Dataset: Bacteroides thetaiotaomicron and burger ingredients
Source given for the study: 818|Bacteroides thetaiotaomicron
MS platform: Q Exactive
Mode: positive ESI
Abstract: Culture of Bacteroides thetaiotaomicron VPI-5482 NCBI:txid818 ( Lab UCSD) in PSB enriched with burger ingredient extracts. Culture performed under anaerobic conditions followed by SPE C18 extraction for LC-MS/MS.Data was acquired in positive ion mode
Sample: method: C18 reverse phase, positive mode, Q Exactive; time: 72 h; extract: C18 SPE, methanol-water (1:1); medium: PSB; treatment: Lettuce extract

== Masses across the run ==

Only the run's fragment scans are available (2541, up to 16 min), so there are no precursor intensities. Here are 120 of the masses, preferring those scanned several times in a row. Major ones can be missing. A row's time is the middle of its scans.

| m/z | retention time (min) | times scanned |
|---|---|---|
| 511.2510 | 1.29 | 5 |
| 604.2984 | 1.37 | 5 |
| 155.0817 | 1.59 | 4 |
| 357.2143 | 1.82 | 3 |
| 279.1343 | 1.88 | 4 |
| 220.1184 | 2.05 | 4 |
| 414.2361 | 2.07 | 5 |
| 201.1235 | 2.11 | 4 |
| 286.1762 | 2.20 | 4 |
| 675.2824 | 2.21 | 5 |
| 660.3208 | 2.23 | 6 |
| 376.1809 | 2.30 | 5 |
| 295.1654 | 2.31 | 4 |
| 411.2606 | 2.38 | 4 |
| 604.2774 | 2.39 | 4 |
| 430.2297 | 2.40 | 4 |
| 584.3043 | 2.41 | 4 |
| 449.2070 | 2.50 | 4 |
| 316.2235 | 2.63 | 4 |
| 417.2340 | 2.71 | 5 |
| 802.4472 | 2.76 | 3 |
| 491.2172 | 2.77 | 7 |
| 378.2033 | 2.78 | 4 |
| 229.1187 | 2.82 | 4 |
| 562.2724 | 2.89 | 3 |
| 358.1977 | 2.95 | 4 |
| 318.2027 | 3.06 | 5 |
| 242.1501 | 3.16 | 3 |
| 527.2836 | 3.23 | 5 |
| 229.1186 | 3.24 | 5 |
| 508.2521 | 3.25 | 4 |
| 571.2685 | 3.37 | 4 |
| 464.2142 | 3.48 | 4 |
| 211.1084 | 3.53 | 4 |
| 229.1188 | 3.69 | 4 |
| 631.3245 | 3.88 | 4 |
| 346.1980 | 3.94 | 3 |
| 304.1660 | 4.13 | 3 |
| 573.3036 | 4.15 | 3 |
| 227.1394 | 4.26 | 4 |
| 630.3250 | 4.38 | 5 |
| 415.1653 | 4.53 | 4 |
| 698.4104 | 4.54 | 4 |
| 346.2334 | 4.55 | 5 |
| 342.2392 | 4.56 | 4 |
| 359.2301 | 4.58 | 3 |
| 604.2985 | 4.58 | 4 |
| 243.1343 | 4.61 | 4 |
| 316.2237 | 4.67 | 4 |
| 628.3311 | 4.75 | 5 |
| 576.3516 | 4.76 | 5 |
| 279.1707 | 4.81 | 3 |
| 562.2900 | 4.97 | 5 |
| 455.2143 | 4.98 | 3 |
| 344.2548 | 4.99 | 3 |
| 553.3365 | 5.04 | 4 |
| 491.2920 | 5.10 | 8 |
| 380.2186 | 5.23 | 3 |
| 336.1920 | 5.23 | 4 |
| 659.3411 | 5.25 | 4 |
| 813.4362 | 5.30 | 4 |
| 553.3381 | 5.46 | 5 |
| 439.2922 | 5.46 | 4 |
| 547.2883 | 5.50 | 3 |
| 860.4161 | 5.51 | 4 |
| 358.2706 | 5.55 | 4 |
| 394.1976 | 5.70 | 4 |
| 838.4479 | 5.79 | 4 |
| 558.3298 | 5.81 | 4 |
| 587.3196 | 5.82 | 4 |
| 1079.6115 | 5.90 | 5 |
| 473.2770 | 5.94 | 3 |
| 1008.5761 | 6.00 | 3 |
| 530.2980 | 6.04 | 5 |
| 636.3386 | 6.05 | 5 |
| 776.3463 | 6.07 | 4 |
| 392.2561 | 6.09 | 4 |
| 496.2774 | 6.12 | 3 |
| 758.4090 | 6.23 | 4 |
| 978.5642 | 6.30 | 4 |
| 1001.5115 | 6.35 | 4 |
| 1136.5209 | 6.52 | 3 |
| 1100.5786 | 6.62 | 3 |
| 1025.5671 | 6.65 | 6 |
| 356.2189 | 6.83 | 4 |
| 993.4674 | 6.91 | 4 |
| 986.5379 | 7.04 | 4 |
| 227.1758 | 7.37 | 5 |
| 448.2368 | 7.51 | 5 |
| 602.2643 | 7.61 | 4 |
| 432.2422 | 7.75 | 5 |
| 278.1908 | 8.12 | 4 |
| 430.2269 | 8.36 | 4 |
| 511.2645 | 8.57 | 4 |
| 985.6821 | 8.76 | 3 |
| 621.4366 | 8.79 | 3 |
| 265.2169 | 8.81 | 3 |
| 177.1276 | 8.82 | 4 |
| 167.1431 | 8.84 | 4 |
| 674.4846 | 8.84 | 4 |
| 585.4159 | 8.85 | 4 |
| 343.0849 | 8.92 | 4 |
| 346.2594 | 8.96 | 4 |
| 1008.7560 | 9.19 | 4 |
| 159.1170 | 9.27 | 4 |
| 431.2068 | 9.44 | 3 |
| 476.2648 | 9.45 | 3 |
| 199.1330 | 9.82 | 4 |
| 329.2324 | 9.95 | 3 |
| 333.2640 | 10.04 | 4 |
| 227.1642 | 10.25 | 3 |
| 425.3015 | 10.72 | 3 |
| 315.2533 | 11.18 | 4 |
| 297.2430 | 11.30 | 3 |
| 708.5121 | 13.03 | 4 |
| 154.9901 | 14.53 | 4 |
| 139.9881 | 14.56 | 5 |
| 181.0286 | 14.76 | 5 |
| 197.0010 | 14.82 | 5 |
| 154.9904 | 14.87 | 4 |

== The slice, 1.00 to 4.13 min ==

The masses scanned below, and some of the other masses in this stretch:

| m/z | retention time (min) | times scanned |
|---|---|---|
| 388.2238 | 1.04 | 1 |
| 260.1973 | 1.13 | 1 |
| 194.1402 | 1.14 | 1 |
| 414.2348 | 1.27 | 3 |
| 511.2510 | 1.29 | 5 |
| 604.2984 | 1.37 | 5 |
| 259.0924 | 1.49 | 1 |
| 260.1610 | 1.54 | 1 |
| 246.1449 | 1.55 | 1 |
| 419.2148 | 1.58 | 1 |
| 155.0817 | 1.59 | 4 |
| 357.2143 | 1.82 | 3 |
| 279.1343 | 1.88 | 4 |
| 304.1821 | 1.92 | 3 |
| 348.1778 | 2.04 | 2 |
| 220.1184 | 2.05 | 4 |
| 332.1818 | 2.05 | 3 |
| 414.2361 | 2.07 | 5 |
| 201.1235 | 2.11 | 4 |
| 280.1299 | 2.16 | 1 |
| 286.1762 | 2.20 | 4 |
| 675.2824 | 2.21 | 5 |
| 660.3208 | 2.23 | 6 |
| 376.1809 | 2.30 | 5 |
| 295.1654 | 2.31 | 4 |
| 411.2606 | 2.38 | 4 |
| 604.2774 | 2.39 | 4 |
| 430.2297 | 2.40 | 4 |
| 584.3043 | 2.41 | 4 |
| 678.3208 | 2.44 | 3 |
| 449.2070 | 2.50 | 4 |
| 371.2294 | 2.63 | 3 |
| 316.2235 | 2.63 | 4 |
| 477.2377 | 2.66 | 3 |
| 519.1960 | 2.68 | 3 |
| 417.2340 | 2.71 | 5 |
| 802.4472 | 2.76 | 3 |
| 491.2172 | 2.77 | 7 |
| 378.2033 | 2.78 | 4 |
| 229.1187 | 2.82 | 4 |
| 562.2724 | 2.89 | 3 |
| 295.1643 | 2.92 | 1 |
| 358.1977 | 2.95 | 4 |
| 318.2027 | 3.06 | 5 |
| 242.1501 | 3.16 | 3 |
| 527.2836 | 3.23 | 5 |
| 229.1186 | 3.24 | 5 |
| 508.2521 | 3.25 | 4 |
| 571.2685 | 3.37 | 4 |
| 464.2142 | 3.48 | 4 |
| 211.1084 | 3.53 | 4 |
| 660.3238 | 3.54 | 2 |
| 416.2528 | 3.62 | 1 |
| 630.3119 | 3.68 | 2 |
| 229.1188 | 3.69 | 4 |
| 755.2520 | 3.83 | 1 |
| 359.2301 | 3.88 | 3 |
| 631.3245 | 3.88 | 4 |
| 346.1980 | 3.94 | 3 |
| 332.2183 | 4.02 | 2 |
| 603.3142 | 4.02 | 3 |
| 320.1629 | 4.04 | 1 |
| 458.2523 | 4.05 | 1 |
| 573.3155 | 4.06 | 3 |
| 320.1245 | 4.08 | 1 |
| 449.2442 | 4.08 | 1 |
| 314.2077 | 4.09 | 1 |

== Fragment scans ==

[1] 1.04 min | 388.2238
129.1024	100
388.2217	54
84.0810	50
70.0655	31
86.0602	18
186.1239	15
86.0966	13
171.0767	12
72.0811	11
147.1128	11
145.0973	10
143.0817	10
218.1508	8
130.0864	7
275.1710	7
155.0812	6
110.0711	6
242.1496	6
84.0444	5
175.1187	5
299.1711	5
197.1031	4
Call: Peaks explained: 129.1024 C6H13N2O+, 84.0810 C5H10N+. Formula only (level 4): C21H29N3O4, [M+H]+.

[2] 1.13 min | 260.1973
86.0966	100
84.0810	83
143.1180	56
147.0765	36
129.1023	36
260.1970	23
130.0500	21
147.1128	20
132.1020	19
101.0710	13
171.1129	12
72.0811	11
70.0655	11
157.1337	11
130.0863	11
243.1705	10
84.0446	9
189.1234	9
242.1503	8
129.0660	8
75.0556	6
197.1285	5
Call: Assigned ions: 147.0765 C5H11N2O3+, 143.1180 C7H15N2O+, 130.0500 C5H8NO3+, 129.1023 C6H13N2O+, 86.0966 C5H12N+, 84.0810 C5H10N+. Likely formula C12H25N3O3 ([M+H]+, ion C12H26N3O3+). Estimated probability 0.97. Likely class: Carboxylic acids and derivatives.
Ranked candidates for C12H25N3O3 [M+H]+:
leucyllysine, CC(C)CC(N)C(=O)NC(CCCCN)C(=O)O (13%)
isoleucyl-lysine, CCC(C)C(N)C(=O)NC(CCCCN)C(=O)O (4%)
not listed (83%)

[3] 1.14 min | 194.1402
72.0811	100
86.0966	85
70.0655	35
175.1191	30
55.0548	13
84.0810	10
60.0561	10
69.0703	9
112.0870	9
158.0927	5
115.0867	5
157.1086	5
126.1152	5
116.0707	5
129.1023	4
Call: Fragments: 86.0966 C5H12N+, 72.0811 C4H10N+. Formula C9H15N5 ([M+H]+), rings plus double bonds: 5. No structure assigned.

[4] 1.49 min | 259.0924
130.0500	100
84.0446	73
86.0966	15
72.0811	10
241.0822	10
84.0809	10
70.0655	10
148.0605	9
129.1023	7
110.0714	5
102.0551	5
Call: Fragment formulas: 130.0500 C5H8NO3+, 86.0966 C5H12N+, 84.0446 C4H6NO+, 72.0811 C4H10N+. Ion formula C10H15N2O6+; adduct and structure open. Estimated probability 1.00. Likely class: Carboxylic acids and derivatives.

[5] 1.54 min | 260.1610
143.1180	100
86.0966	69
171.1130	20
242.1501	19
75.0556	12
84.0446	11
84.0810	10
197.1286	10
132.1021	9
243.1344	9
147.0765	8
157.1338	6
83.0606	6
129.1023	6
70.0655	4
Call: Fragment formulas: 242.1501 C11H20N3O3+, 171.1130 C8H15N2O2+, 143.1180 C7H15N2O+, 86.0966 C5H12N+, 84.0446 C4H6NO+, 75.0556 C2H7N2O+. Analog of Gly-Ile (CCC(C)C(NC(=O)CN)C(=O)O); mass difference +71.0371, +C3H5NO. So [M+H]+ of C11H21N3O4. Treat the relationship as a lead only.

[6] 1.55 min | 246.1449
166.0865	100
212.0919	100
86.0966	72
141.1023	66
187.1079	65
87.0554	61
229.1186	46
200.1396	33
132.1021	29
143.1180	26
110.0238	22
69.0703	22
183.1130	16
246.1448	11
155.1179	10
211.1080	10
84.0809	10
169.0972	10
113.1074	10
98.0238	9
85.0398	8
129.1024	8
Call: Peaks explained: 166.0865 C9H12NO2+, 86.0966 C5H12N+. Likely formula C10H19N3O4 ([M+H]+, ion C10H20N3O4+). Estimated probability 0.99. Likely class: Carboxylic acids and derivatives.
Ranked candidates for C10H19N3O4 [M+H]+:
Asparaginyl-Isoleucine, CCC(C)C(NC(=O)C(N)CC(N)=O)C(=O)O (18%)
Asn-Leu, CC(C)CC(NC(=O)C(N)CC(N)=O)C(=O)O (4%)
not listed (78%)

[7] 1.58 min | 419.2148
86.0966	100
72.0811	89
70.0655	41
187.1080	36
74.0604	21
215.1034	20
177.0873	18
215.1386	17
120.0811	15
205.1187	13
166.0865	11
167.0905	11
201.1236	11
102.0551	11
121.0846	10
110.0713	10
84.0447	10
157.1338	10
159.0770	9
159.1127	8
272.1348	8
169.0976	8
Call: Peaks explained: 215.1034 C9H15N2O4+, 187.1080 C8H15N2O3+, 86.0966 C5H12N+, 74.0604 C3H8NO+, 72.0811 C4H10N+, 70.0655 C4H8N+. Likely formula C17H30N4O8 ([M+H]+, ion C17H31N4O8+). Estimated probability 0.93.

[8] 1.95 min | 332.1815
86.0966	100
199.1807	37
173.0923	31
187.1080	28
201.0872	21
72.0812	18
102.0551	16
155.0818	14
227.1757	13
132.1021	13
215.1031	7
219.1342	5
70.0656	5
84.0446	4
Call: Fragment formulas: 201.0872 C8H13N2O4+, 199.1807 C11H23N2O+, 187.1080 C8H15N2O3+, 173.0923 C7H13N2O3+, 86.0966 C5H12N+, 72.0812 C4H10N+. Likely formula C14H25N3O6 ([M+H]+, ion C14H26N3O6+). Estimated probability 0.98.
Ranked candidates for C14H25N3O6 [M+H]+:
Asp-Val-Val, CC(C)C(NC(=O)C(NC(=O)C(N)CC(=O)O)C(C)C)C(=O)O (15%)
not listed (85%)

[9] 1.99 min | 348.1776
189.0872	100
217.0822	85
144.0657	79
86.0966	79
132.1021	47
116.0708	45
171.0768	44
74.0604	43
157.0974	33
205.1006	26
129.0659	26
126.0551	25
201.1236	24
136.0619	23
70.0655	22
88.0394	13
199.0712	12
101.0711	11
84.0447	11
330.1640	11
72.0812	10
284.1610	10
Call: Fragment formulas: 217.0822 C8H13N2O5+, 189.0872 C7H13N2O4+, 144.0657 C6H10NO3+, 132.1021 C6H14NO2+, 116.0708 C5H10NO2+, 86.0966 C5H12N+. Likely formula C14H25N3O7 ([M+H]+, ion C14H26N3O7+). Estimated probability 0.98.
Ranked candidates for C14H25N3O7 [M+H]+:
Asp-Thr-Leu, CC(C)CC(NC(=O)C(NC(=O)C(N)CC(=O)O)C(C)O)C(=O)O (10%)
Asp-Thr-Ile, CCC(C)C(NC(=O)C(NC(=O)C(N)CC(=O)O)C(C)O)C(=O)O (8%)
not listed (82%)

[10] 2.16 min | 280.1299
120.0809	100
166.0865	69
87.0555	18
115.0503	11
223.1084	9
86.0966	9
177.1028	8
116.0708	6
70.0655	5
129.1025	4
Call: Fragments: 223.1084 C11H15N2O3+, 166.0865 C9H12NO2+, 120.0809 C8H10N+, 115.0503 C4H7N2O2+, 87.0555 C3H7N2O+, 86.0966 C5H12N+. [M+H]+ of C13H17N3O4; probably Gly-Gly-Phe, NCC(=O)NCC(=O)NC(Cc1ccccc1)C(=O)O or a near isomer. Estimated probability 0.73. Likely class: Carboxylic acids and derivatives.

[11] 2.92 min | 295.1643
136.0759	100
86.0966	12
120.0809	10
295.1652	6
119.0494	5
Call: C15H22N2O4, seen as [M+H]+. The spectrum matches H-Tyr-Leu-OH, CC(C)CC(NC(=O)C(N)Cc1ccc(O)cc1)C(=O)O (MSI level 2). Alternative with the same formula: H-Tyr-Ile-OH (CCC(C)C(NC(=O)C(N)Cc1ccc(O)cc1)C(=O)O). Class: Organic acids and derivatives / Carboxylic acids and derivatives.

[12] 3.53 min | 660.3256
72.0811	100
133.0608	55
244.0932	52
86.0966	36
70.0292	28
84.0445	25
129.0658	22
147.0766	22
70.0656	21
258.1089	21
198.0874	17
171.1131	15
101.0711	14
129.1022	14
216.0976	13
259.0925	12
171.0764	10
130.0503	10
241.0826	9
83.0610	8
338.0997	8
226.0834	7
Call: Small ions: 129.0658 C5H9N2O2+, 86.0966 C5H12N+, 84.0445 C4H6NO+, 72.0811 C4H10N+, 70.0292 C3H4NO+. Commonly read as 86.0966 (leucine or isoleucine immonium), 84.0445 (glutamate or glutamine fragment), though other structures fit. No formula scored well. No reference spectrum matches.

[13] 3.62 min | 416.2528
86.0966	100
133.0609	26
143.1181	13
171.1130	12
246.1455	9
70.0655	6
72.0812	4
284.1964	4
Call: Fragment formulas: 246.1455 C10H20N3O4+, 171.1130 C8H15N2O2+, 143.1181 C7H15N2O+, 133.0609 C4H9N2O3+, 86.0966 C5H12N+, 70.0655 C4H8N+. Likely formula C18H33N5O6 ([M+H]+, ion C18H34N5O6+). Estimated probability 0.96.

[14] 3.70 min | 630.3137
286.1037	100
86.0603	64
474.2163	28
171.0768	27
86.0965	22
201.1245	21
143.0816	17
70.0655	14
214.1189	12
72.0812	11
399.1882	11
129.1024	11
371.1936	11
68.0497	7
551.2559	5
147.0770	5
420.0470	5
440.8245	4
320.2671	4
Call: Small ions: 171.0768 C7H11N2O3+, 143.0816 C6H11N2O2+, 86.0965 C5H12N+, 86.0603 C4H8NO+, 70.0655 C4H8N+. Commonly read as 86.0965 (leucine or isoleucine immonium), though other structures fit. No formula scored well. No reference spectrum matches.

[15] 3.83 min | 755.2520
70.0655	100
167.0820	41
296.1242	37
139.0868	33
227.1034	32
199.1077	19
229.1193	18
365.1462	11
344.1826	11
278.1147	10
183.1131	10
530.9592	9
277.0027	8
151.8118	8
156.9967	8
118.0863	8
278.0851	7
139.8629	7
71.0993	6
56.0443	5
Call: Peaks explained: 296.1242 C13H18N3O5+, 167.0820 C8H11N2O2+, 139.0868 C7H11N2O+, 70.0655 C4H8N+. Best ion formula, uncertain: C27H44N6O17P+. Estimated probability 0.53.

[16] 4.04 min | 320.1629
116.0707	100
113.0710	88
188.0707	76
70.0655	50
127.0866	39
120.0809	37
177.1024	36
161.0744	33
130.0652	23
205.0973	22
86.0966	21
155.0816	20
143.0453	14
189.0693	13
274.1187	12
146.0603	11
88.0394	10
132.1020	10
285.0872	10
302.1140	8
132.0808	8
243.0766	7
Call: Best ion formula, uncertain: C13H26N3O4S+. A better scan would help confirm this. Estimated probability 0.65.

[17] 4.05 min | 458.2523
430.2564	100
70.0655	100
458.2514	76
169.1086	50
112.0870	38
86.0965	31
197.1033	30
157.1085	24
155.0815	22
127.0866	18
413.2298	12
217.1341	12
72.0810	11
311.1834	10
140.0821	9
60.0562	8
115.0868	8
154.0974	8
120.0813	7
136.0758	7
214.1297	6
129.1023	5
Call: Neutral losses: CO to 430.2564, CH3NO to 413.2298. Fragments: 430.2564 C21H32N7O3+, 169.1086 C7H13N4O+, 112.0870 C5H10N3+, 70.0655 C4H8N+. Best ion formula, uncertain: C22H32N7O4+. Estimated probability 0.80. Likely class: Carboxylic acids and derivatives.
Ranked candidates for C22H31N7O4 [M+H]+:
N=C(N)NCCCC1NC(=O)CNC(=O)C2CCCN2C(=O)C(Cc2ccccc2)NC1=O (in silico) (8%)
N=C(N)NCCCC1NC(=O)C(Cc2ccccc2)NC(=O)C2CCCN2C(=O)CNC1=O (in silico) (4%)
not listed (88%)

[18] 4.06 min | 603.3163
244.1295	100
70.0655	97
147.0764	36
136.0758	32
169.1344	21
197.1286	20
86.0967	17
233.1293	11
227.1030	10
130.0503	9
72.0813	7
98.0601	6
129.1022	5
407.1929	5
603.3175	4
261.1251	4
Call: Fragments: 244.1295 C10H18N3O4+, 70.0655 C4H8N+. [M+H]+ of C29H42N6O8; probably CC(C)C(N)C(=O)N1CCCC1C(=O)NC(Cc1ccc(O)cc1)C(=O)N1CCCC1C(=O)NC(CCC(N)=O)C(=O)O or a near isomer. Estimated probability 0.77. Likely class: Polypeptides.

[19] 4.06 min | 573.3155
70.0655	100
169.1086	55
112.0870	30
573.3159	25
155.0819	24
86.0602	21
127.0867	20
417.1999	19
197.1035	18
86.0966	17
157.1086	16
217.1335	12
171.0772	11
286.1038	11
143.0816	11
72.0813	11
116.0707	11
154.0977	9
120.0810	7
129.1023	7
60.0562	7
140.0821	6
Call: Assigned ions: 169.1086 C7H13N4O+, 155.0819 C7H11N2O2+, 127.0867 C6H11N2O+, 112.0870 C5H10N3+, 86.0602 C4H8NO+, 70.0655 C4H8N+. Tentatively NC(N)=NCCCC(N)C(=O)NCC(=O)N1CCCC1C(=O)NC(Cc1ccccc1)C(=O)N1CCCC1C(=O)O or a related isomer (C27H40N8O6, [M+H]+). Estimated probability 0.52.
Ranked candidates for C27H40N8O6 [M+H]+:
NC(N)=NCCCC(N)C(=O)NCC(=O)N1CCCC1C(=O)NC(Cc1ccccc1)C(=O)N1CCCC1C(=O)O (42%)
not listed (58%)

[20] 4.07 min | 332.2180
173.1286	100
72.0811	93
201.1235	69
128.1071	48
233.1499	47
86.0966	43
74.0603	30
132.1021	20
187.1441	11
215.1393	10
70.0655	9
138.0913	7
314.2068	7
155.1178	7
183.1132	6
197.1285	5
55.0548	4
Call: Peaks explained: 173.1286 C8H17N2O2+, 72.0811 C4H10N+. Likely formula C15H29N3O5 ([M+H]+, ion C15H30N3O5+). Estimated probability 0.96.
Ranked candidates for C15H29N3O5 [M+H]+:
Thr-Val-Leu, CC(C)CC(NC(=O)C(NC(=O)C(N)C(C)O)C(C)C)C(=O)O (20%)
Thr-Val-Ile, CCC(C)C(NC(=O)C(NC(=O)C(N)C(C)O)C(C)C)C(=O)O (14%)
not listed (66%)

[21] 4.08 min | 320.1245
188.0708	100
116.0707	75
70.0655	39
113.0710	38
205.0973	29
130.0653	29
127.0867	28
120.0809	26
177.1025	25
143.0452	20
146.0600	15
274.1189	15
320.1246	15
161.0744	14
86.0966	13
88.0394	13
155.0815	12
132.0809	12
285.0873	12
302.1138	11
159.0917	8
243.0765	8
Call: Neutral losses: H2O to 302.1138, H2O + NH3 to 285.0873, CH2O2 to 274.1189. Assigned product ions: 205.0973 C11H13N2O2+, 188.0708 C11H10NO2+, 130.0653 C9H8N+, 116.0707 C5H10NO2+, 113.0710 C5H9N2O+, 70.0655 C4H8N+. [M+H]+ of C15H17N3O5; probably aspartyltryptophan, NC(CC(=O)O)C(=O)NC(Cc1c[nH]c2ccccc12)C(=O)O or a near isomer. Estimated probability 0.74. Likely class: Carboxylic acids and derivatives.

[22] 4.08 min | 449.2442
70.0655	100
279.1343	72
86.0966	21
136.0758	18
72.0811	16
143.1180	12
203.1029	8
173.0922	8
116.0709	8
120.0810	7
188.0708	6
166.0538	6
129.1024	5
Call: Candidate ion formulas, none certain: C27H33N2O4+, score 0.73. The first would be C27H32N2O4 as [M+H]+. Under C27H33N2O4+: assigned product ions: 279.1343 C14H19N2O4+, 143.1180 C7H15N2O+, 136.0758 C8H10NO+, 86.0966 C5H12N+, 72.0811 C4H10N+, 70.0655 C4H8N+. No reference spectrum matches.

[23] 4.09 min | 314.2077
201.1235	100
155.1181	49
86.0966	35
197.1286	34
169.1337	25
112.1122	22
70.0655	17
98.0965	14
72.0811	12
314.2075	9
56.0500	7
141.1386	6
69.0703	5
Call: Assigned ions: 201.1235 C9H17N2O3+, 197.1286 C10H17N2O2+, 169.1337 C9H17N2O+, 155.1181 C8H15N2O+, 112.1122 C7H14N+, 86.0966 C5H12N+. Likely formula C15H27N3O4 ([M+H]+, ion C15H28N3O4+). Estimated probability 0.78. Likely class: Carboxylic acids and derivatives.

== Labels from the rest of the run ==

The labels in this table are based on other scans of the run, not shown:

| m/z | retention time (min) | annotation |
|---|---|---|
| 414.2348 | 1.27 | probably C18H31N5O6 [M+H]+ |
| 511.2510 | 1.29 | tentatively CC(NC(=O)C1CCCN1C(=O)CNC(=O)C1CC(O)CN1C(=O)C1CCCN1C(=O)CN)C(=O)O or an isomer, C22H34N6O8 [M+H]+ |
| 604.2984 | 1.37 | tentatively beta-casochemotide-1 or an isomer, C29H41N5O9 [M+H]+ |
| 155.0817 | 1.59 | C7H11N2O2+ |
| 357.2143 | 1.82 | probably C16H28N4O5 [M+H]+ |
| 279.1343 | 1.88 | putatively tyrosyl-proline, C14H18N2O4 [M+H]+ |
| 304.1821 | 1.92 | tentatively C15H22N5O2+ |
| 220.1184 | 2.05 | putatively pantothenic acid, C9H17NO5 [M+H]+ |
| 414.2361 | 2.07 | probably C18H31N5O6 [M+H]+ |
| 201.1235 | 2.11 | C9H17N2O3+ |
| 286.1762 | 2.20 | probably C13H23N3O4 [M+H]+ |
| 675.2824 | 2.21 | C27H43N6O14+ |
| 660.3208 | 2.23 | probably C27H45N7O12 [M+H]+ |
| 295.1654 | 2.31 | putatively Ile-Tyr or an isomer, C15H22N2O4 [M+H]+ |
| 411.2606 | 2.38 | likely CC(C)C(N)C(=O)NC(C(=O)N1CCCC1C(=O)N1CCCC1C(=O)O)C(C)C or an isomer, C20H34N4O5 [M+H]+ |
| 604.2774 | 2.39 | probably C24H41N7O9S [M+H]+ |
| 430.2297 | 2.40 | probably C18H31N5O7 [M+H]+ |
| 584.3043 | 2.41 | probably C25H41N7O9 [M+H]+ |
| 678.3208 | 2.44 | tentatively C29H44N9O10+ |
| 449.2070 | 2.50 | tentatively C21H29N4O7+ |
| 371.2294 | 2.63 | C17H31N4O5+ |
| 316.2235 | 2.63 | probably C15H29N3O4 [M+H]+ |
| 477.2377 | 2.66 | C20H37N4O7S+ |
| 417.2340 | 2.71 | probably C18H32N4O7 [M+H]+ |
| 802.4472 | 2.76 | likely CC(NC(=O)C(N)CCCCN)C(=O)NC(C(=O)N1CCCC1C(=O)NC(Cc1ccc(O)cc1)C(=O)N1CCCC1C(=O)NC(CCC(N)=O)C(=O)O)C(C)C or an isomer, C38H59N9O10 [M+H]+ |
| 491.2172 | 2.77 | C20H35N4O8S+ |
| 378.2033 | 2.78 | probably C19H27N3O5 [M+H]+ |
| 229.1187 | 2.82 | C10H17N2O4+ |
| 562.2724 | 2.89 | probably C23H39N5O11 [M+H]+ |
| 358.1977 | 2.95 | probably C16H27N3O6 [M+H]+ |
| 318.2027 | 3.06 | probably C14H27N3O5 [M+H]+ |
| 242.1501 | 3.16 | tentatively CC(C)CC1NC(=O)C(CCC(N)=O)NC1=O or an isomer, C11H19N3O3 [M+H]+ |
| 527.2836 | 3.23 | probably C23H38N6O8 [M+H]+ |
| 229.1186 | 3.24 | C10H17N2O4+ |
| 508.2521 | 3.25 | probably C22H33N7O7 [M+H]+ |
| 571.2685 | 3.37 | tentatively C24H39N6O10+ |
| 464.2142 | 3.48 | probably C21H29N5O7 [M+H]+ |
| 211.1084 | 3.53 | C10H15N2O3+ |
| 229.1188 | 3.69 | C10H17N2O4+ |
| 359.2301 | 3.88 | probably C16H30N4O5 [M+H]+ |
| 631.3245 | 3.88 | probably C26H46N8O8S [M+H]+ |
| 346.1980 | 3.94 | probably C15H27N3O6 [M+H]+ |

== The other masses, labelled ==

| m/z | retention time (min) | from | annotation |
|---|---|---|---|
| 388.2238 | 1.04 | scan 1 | probably C21H29N3O4 [M+H]+ |
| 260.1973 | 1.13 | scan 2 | probably C12H25N3O3 [M+H]+ |
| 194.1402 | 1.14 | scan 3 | probably C9H15N5 [M+H]+ |
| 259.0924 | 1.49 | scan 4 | C10H15N2O6+ |
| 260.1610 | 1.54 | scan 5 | probably C11H21N3O4 [M+H]+ |
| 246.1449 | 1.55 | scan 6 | probably C10H19N3O4 [M+H]+ |
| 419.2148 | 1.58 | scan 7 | probably C17H30N4O8 [M+H]+ |
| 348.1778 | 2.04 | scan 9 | probably C14H25N3O7 [M+H]+ |
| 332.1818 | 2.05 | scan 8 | probably C14H25N3O6 [M+H]+ |
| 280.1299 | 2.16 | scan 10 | likely Gly-Gly-Phe or an isomer, C13H17N3O4 [M+H]+ |
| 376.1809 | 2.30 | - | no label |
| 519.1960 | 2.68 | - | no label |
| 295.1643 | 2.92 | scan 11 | putatively H-Tyr-Leu-OH or an isomer, C15H22N2O4 [M+H]+ |
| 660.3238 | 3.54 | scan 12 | no label |
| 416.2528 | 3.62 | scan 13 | probably C18H33N5O6 [M+H]+ |
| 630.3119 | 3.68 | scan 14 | no label |
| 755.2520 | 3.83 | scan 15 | tentatively C27H44N6O17P+ |
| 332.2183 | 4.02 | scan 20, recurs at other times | probably C15H29N3O5 [M+H]+ (perhaps background, or a peak's tail) |
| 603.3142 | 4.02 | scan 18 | likely CC(C)C(N)C(=O)N1CCCC1C(=O)NC(Cc1ccc(O)cc1)C(=O)N1CCCC1C(=O)NC(CCC(N)=O)C(=O)O or an isomer, C29H42N6O8 [M+H]+ |
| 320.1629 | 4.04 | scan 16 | tentatively C13H26N3O4S+ |
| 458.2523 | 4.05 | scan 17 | tentatively C22H32N7O4+ |
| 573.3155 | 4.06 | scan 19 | tentatively NC(N)=NCCCC(N)C(=O)NCC(=O)N1CCCC1C(=O)NC(Cc1ccccc1)C(=O)N1CCCC1C(=O)O or an isomer, C27H40N8O6 [M+H]+ |
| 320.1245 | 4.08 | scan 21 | likely aspartyltryptophan or an isomer, C15H17N3O5 [M+H]+ |
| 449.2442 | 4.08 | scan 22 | no label |
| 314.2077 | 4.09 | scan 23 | probably C15H27N3O4 [M+H]+ |